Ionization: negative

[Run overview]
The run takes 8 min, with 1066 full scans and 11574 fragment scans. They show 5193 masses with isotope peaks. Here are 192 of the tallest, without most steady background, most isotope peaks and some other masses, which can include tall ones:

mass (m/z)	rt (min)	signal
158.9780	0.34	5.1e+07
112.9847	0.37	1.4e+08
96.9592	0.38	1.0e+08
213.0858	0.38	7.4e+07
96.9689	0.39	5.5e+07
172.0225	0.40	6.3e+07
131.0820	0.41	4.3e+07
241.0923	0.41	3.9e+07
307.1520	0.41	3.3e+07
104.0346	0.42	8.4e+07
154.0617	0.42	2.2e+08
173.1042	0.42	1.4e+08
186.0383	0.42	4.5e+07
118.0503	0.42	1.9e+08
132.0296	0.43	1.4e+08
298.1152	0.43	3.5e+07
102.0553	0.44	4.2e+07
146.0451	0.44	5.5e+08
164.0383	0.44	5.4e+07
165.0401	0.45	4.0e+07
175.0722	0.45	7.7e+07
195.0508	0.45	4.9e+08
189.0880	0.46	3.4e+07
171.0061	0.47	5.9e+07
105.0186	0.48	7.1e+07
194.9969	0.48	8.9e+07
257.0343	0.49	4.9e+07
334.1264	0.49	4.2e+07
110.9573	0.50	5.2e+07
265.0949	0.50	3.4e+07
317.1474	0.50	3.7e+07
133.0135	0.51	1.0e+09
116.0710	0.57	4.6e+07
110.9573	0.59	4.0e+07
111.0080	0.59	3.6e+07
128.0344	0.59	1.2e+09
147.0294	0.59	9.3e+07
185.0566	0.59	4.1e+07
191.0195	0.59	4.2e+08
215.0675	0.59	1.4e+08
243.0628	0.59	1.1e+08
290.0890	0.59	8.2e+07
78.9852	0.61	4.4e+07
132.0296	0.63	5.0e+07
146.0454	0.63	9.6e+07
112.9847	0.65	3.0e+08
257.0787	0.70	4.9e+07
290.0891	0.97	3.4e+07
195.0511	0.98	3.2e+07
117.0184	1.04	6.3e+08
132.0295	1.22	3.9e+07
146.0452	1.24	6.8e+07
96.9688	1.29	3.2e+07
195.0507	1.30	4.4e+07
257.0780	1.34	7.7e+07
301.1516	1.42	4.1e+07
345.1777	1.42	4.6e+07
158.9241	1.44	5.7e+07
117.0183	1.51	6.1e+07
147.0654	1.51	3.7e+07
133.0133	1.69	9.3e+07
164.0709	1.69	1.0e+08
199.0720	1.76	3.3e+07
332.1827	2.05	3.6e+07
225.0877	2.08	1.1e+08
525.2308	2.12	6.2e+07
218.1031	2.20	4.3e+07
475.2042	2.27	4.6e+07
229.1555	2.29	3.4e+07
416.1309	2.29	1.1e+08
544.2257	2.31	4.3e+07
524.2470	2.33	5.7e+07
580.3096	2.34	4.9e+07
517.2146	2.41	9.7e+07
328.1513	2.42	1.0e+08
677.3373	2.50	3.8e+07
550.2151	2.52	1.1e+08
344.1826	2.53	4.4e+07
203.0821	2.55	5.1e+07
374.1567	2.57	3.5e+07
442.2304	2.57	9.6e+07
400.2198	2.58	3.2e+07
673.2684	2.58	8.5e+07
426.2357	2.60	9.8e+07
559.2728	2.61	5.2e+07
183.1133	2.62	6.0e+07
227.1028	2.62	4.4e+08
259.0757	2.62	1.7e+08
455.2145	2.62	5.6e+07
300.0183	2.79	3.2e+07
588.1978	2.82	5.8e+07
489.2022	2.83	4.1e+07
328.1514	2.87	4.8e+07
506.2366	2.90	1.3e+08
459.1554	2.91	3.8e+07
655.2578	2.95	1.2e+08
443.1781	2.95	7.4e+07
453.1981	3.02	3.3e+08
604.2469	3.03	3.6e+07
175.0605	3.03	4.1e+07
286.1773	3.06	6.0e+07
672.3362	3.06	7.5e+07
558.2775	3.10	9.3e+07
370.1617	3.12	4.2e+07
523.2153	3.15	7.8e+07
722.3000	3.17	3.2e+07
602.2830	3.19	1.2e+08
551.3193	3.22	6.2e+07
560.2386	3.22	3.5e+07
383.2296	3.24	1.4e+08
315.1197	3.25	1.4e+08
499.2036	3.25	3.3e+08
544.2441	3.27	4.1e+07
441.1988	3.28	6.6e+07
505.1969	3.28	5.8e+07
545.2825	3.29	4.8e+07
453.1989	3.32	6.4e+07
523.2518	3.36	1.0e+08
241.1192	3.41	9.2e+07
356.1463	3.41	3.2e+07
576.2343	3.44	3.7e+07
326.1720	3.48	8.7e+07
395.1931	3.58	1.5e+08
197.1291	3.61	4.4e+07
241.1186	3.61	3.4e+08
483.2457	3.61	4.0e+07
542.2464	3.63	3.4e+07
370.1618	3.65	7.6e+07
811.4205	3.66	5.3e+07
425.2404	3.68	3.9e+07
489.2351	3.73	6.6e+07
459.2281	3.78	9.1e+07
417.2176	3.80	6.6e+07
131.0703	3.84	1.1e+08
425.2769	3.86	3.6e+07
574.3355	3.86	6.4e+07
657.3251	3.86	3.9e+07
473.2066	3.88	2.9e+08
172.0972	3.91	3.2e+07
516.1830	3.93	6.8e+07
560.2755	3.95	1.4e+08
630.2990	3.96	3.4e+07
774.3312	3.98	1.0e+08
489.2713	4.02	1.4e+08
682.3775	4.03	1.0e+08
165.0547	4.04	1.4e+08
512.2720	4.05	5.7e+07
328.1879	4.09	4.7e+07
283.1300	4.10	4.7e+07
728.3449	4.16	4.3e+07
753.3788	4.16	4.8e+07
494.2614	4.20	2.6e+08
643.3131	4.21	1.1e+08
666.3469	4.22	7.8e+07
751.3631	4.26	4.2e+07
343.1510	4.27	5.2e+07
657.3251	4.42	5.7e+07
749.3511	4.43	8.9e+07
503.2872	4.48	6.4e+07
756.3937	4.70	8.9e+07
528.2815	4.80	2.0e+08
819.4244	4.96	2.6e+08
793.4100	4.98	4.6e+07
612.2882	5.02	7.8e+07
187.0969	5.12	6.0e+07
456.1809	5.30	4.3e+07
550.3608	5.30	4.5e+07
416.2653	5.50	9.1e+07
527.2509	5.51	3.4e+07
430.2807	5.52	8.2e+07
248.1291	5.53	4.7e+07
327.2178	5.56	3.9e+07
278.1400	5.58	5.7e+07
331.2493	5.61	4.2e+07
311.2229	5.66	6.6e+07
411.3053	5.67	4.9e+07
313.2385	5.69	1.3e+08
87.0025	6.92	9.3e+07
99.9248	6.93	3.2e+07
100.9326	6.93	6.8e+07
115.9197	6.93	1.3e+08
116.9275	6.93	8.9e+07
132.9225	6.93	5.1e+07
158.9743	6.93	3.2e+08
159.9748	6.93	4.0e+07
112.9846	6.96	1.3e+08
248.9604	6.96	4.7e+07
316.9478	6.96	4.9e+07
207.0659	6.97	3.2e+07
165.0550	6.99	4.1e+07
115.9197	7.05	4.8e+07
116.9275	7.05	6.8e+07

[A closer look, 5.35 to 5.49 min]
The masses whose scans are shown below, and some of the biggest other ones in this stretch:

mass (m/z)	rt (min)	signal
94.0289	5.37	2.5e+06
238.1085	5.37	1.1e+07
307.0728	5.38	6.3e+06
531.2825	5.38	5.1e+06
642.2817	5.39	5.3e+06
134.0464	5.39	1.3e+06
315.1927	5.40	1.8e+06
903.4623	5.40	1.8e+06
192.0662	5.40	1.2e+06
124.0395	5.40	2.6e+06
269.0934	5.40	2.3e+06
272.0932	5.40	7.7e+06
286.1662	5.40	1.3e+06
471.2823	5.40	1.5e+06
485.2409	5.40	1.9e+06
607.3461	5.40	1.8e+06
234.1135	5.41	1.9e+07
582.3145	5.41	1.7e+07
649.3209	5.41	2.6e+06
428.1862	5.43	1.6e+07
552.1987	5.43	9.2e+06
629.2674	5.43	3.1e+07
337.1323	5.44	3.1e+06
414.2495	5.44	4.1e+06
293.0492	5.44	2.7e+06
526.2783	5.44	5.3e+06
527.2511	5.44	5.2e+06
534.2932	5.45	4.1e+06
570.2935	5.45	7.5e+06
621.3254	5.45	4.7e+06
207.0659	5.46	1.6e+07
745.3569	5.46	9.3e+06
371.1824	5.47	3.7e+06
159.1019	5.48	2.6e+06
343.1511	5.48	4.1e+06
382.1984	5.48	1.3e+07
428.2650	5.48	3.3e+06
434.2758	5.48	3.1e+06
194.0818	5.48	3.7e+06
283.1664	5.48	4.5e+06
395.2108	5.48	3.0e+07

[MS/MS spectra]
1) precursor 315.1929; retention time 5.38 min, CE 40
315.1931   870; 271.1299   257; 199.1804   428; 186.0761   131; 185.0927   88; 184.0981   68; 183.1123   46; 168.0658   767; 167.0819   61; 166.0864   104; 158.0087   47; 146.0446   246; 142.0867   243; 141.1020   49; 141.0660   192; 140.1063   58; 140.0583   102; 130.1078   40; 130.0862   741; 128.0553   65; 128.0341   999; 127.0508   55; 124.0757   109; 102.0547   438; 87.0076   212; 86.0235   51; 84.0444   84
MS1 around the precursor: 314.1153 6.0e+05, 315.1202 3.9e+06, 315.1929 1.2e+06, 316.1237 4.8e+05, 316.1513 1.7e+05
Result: Fragments with one fitting formula: 128.0341 C5H6NO3-, 102.0547 C4H8NO2-, 87.0076 C3H3O3-, 86.0235 C3H4NO2-, 84.0444 C4H6NO-. The spectrum may be mixed.

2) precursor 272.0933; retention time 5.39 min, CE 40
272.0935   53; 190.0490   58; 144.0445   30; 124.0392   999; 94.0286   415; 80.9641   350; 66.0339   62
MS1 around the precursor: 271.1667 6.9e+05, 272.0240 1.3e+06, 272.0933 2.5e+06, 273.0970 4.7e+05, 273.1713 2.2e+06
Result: C15H14NO4-; most likely C15H15NO4 as [M-H]-. No structure assigned. Confidence 0.86.
Peak formulas, by exact mass: 272.0935 C15H14NO4- precursor; 190.0490 C10H8NO3- (loss of C5H6O); 124.0392 C6H6NO2-; 94.0286 C5H4NO-; 66.0339 C4H4N-

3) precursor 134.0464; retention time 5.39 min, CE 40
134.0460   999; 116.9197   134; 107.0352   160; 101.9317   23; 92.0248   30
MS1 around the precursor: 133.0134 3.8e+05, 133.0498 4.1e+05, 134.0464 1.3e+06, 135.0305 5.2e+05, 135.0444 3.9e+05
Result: Composition C5H4N5-; not identified further. Confidence 1.00.
Peak formulas, by exact mass: 134.0460 C5H4N5- precursor; 107.0352 C4H3N4- (loss of HCN); 92.0248 C4H2N3- (loss of CH2N2)

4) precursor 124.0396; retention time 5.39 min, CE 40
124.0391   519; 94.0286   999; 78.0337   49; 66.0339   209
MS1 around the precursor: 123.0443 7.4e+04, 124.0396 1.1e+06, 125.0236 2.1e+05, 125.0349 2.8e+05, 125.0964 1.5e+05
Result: Composition C6H6NO2-; not identified further. Confidence 1.00. Class: Organooxygen compounds. May be an in-source fragment.
Peak formulas, by exact mass: 124.0391 C6H6NO2- precursor; 94.0286 C5H4NO- (loss of CH2O); 78.0337 C5H4N- (loss of CH2O2); 66.0339 C4H4N- (loss of C2H2O2)

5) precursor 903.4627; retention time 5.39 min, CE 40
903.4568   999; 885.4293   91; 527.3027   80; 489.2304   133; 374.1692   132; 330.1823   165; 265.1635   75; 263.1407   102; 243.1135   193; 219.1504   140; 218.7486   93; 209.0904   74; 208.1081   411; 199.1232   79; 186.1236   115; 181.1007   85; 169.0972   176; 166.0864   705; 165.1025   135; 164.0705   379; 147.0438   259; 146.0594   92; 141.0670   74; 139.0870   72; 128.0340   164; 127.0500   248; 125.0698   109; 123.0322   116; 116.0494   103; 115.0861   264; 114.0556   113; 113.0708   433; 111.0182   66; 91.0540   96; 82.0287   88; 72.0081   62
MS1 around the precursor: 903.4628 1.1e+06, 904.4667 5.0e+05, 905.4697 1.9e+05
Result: Fragments with one fitting formula: 128.0340 C5H6NO3-, 116.0494 C8H6N-, 115.0861 C5H11N2O-, 114.0556 C5H8NO2-, 113.0708 C5H9N2O-, 111.0182 C4H3N2O2-, 72.0081 C2H2NO2-.

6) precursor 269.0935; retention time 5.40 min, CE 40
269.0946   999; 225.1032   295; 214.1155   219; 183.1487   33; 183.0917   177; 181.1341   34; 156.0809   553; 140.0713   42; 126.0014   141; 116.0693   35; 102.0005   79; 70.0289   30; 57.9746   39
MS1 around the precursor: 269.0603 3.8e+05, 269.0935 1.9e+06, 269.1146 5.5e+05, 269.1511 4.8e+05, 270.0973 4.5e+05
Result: Losses from the precursor: CO2 to 225.1032, C3H2O3 to 183.0917. Fragments with one fitting formula: 156.0809 C11H10N-, 70.0289 C3H4NO-.

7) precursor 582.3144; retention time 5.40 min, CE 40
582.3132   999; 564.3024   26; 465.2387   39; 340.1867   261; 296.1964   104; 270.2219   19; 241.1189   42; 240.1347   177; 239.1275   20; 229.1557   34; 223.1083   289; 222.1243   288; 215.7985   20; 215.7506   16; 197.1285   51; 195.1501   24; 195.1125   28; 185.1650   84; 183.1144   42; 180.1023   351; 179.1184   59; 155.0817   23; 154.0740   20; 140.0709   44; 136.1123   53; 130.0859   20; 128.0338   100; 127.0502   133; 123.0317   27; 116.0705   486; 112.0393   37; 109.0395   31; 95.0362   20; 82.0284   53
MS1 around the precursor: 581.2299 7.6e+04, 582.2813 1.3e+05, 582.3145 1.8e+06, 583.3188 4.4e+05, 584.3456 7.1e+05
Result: Fragments with one fitting formula: 136.1123 C9H14N-, 116.0705 C5H10NO2-, 112.0393 C5H6NO2-, 109.0395 C5H5N2O-.

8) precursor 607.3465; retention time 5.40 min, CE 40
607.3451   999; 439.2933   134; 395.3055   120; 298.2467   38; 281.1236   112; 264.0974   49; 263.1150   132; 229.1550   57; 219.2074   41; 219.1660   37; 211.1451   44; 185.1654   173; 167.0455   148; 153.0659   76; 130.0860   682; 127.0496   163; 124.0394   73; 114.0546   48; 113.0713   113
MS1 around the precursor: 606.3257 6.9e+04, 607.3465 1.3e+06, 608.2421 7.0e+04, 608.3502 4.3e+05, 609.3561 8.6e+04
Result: Fragments with one fitting formula: 113.0713 C5H9N2O-. Formula candidates: C28H51N2O12- 0.12.

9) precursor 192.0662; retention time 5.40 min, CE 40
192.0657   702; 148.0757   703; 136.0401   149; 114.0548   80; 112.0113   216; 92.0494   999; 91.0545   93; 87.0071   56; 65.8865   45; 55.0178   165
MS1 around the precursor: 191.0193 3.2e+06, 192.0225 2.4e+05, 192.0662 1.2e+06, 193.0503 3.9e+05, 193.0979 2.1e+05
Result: C10H10NO3-; most likely C10H11NO3 as [M-H]-. No structure assigned. Confidence 0.89.
Peak formulas, by exact mass: 192.0657 C10H10NO3- precursor; 148.0757 C9H10NO- (loss of CO2); 136.0401 C7H6NO2- (loss of C3H4O); 92.0494 C6H6N-; 91.0545 C7H7-; 87.0071 C3H3O3-; 55.0178 C3H3O-

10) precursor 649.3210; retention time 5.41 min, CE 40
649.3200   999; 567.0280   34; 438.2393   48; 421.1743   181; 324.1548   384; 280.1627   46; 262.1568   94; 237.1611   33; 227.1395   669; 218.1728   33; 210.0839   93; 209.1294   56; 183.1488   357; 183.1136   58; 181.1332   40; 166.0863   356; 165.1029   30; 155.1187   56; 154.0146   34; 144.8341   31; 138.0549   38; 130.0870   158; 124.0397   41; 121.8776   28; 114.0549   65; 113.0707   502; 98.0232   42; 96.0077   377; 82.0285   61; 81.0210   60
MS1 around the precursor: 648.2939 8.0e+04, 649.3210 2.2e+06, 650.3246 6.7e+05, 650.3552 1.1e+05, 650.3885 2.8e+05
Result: Possibly a dimer of the ion at 324.1548. Fragments with one fitting formula: 155.1187 C8H15N2O-, 130.0870 C6H12NO2-, 114.0549 C5H8NO2-.

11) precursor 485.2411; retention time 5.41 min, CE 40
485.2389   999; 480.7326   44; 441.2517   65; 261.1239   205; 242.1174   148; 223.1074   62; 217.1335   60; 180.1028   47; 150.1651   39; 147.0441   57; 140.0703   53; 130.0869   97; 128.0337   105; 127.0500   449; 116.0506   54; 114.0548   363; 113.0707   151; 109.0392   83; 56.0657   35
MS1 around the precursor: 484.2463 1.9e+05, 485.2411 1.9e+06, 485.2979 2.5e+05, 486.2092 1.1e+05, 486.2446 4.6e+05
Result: Composition C25H33N4O6-; not identified further. May be an in-source fragment. Confidence 0.98.
Peak formulas, by exact mass: 485.2389 C25H33N4O6- precursor; 261.1239 C14H17N2O3-; 242.1174 C15H16NO2-; 223.1074 C11H15N2O3-; 217.1335 C13H17N2O-; 180.1028 C10H14NO2-; 147.0441 C9H7O2-; 140.0703 C7H10NO2-; 130.0869 C6H12NO2-; 128.0337 C5H6NO3-; 127.0500 C5H7N2O2-; 116.0506 C8H6N-; 114.0548 C5H8NO2-; 113.0707 C5H9N2O-; 109.0392 C5H5N2O-

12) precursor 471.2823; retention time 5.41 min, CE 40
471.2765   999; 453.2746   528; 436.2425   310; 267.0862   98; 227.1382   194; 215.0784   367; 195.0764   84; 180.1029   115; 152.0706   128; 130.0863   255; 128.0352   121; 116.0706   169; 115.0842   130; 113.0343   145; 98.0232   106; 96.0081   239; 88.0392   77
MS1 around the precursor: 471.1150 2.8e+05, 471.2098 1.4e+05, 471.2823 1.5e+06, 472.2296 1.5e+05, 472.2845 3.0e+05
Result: Losses from the precursor: H2O + NH3 to 436.2425. Fragments with one fitting formula: 116.0706 C5H10NO2-, 96.0081 C4H2NO2-, 88.0392 C3H6NO2-. Formula candidates: C27H39N2O5- 0.30.

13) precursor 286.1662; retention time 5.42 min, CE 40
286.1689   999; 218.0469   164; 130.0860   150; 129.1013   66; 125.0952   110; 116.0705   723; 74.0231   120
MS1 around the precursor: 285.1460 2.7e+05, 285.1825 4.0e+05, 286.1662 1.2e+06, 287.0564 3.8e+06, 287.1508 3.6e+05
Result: Formula candidates: C14H24NO5- 0.53. If right, neutral C14H25NO5, [M-H]-. Under C14H24NO5-: fragments: 130.0860 C6H12NO2-, 125.0952 C8H13O-, 116.0705 C5H10NO2-, 74.0231 C2H4NO2-.

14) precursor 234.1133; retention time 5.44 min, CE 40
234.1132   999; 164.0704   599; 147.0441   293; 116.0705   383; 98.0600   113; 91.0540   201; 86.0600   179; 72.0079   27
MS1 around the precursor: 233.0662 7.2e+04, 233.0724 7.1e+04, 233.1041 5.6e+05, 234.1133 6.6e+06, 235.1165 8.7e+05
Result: [M-H]- of C13H17NO3, probably Phe-C4:0, CCCC(=O)NC(Cc1ccccc1)C(=O)O. Confidence 0.82.
Structure candidates for C13H17NO3 [M-H]-, most likely first: 0.82 Phe-C4:0, CCCC(=O)NC(Cc1ccccc1)C(=O)O; 0.10 2-(2-methylpropanoylamino)-3-phenylpropanoic acid, CC(C)C(=O)NC(Cc1ccccc1)C(=O)O; 0.08 other
Peak formulas, by exact mass: 234.1132 C13H16NO3- precursor; 164.0704 C9H10NO2- (piece *NC(Cc1ccccc1)C(=O)O); 147.0441 C9H7O2- (piece *C(Cc1ccccc1)C(=O)O); 116.0705 C5H10NO2-; 98.0600 C5H8NO-; 91.0540 C7H7- (piece *Cc1ccccc1); 86.0600 C4H8NO- (piece *NC(=O)CCC); 72.0079 C2H2NO2-

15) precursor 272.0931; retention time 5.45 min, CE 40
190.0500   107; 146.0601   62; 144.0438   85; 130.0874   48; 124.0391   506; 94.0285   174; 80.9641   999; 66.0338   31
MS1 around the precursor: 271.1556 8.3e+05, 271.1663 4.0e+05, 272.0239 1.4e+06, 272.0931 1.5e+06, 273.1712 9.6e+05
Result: C15H14NO4-; most likely C15H15NO4 as [M-H]-. No structure assigned. Much of the strong signal is not assigned to this ion. The spectrum may be mixed.

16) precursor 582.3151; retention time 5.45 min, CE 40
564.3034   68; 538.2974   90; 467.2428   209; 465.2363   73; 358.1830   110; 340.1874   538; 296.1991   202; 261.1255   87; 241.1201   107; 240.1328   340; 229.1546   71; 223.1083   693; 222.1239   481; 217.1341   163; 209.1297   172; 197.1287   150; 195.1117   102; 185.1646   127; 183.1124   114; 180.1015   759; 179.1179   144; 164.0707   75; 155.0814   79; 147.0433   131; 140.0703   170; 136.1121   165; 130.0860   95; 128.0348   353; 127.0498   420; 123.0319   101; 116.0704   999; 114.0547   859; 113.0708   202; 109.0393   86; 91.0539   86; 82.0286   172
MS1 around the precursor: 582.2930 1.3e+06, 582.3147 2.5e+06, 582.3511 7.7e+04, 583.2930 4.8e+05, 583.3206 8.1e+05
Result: Fragments with one fitting formula: 136.1121 C9H14N-, 128.0348 C5H6NO3-, 116.0704 C5H10NO2-, 114.0547 C5H8NO2-, 113.0708 C5H9N2O-.

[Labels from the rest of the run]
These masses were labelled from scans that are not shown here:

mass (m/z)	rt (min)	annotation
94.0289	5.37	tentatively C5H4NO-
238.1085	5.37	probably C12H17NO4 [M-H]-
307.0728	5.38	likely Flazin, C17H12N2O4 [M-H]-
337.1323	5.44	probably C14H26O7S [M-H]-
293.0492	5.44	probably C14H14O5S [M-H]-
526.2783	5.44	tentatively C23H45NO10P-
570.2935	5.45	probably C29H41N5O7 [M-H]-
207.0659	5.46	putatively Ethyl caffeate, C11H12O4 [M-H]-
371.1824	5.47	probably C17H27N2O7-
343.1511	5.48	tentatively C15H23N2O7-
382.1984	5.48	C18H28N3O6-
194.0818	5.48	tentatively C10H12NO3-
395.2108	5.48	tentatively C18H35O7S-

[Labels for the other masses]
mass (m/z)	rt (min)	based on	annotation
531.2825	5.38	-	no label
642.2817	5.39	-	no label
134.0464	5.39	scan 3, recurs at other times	C5H4N5- (perhaps background, or a peak's tail)
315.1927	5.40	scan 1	no label
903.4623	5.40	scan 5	no label
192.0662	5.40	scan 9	probably C10H11NO3 [M-H]-
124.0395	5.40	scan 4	C6H6NO2-
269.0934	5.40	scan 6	no label
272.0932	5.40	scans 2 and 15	probably C15H15NO4 [M-H]-
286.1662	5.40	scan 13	no label
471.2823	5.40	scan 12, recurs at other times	no label (perhaps background, or a peak's tail)
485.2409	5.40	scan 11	probably C25H33N4O6-
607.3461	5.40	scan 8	no label
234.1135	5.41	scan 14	likely Phe-C4:0, C13H17NO3 [M-H]-
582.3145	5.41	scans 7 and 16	no label
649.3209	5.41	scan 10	no label
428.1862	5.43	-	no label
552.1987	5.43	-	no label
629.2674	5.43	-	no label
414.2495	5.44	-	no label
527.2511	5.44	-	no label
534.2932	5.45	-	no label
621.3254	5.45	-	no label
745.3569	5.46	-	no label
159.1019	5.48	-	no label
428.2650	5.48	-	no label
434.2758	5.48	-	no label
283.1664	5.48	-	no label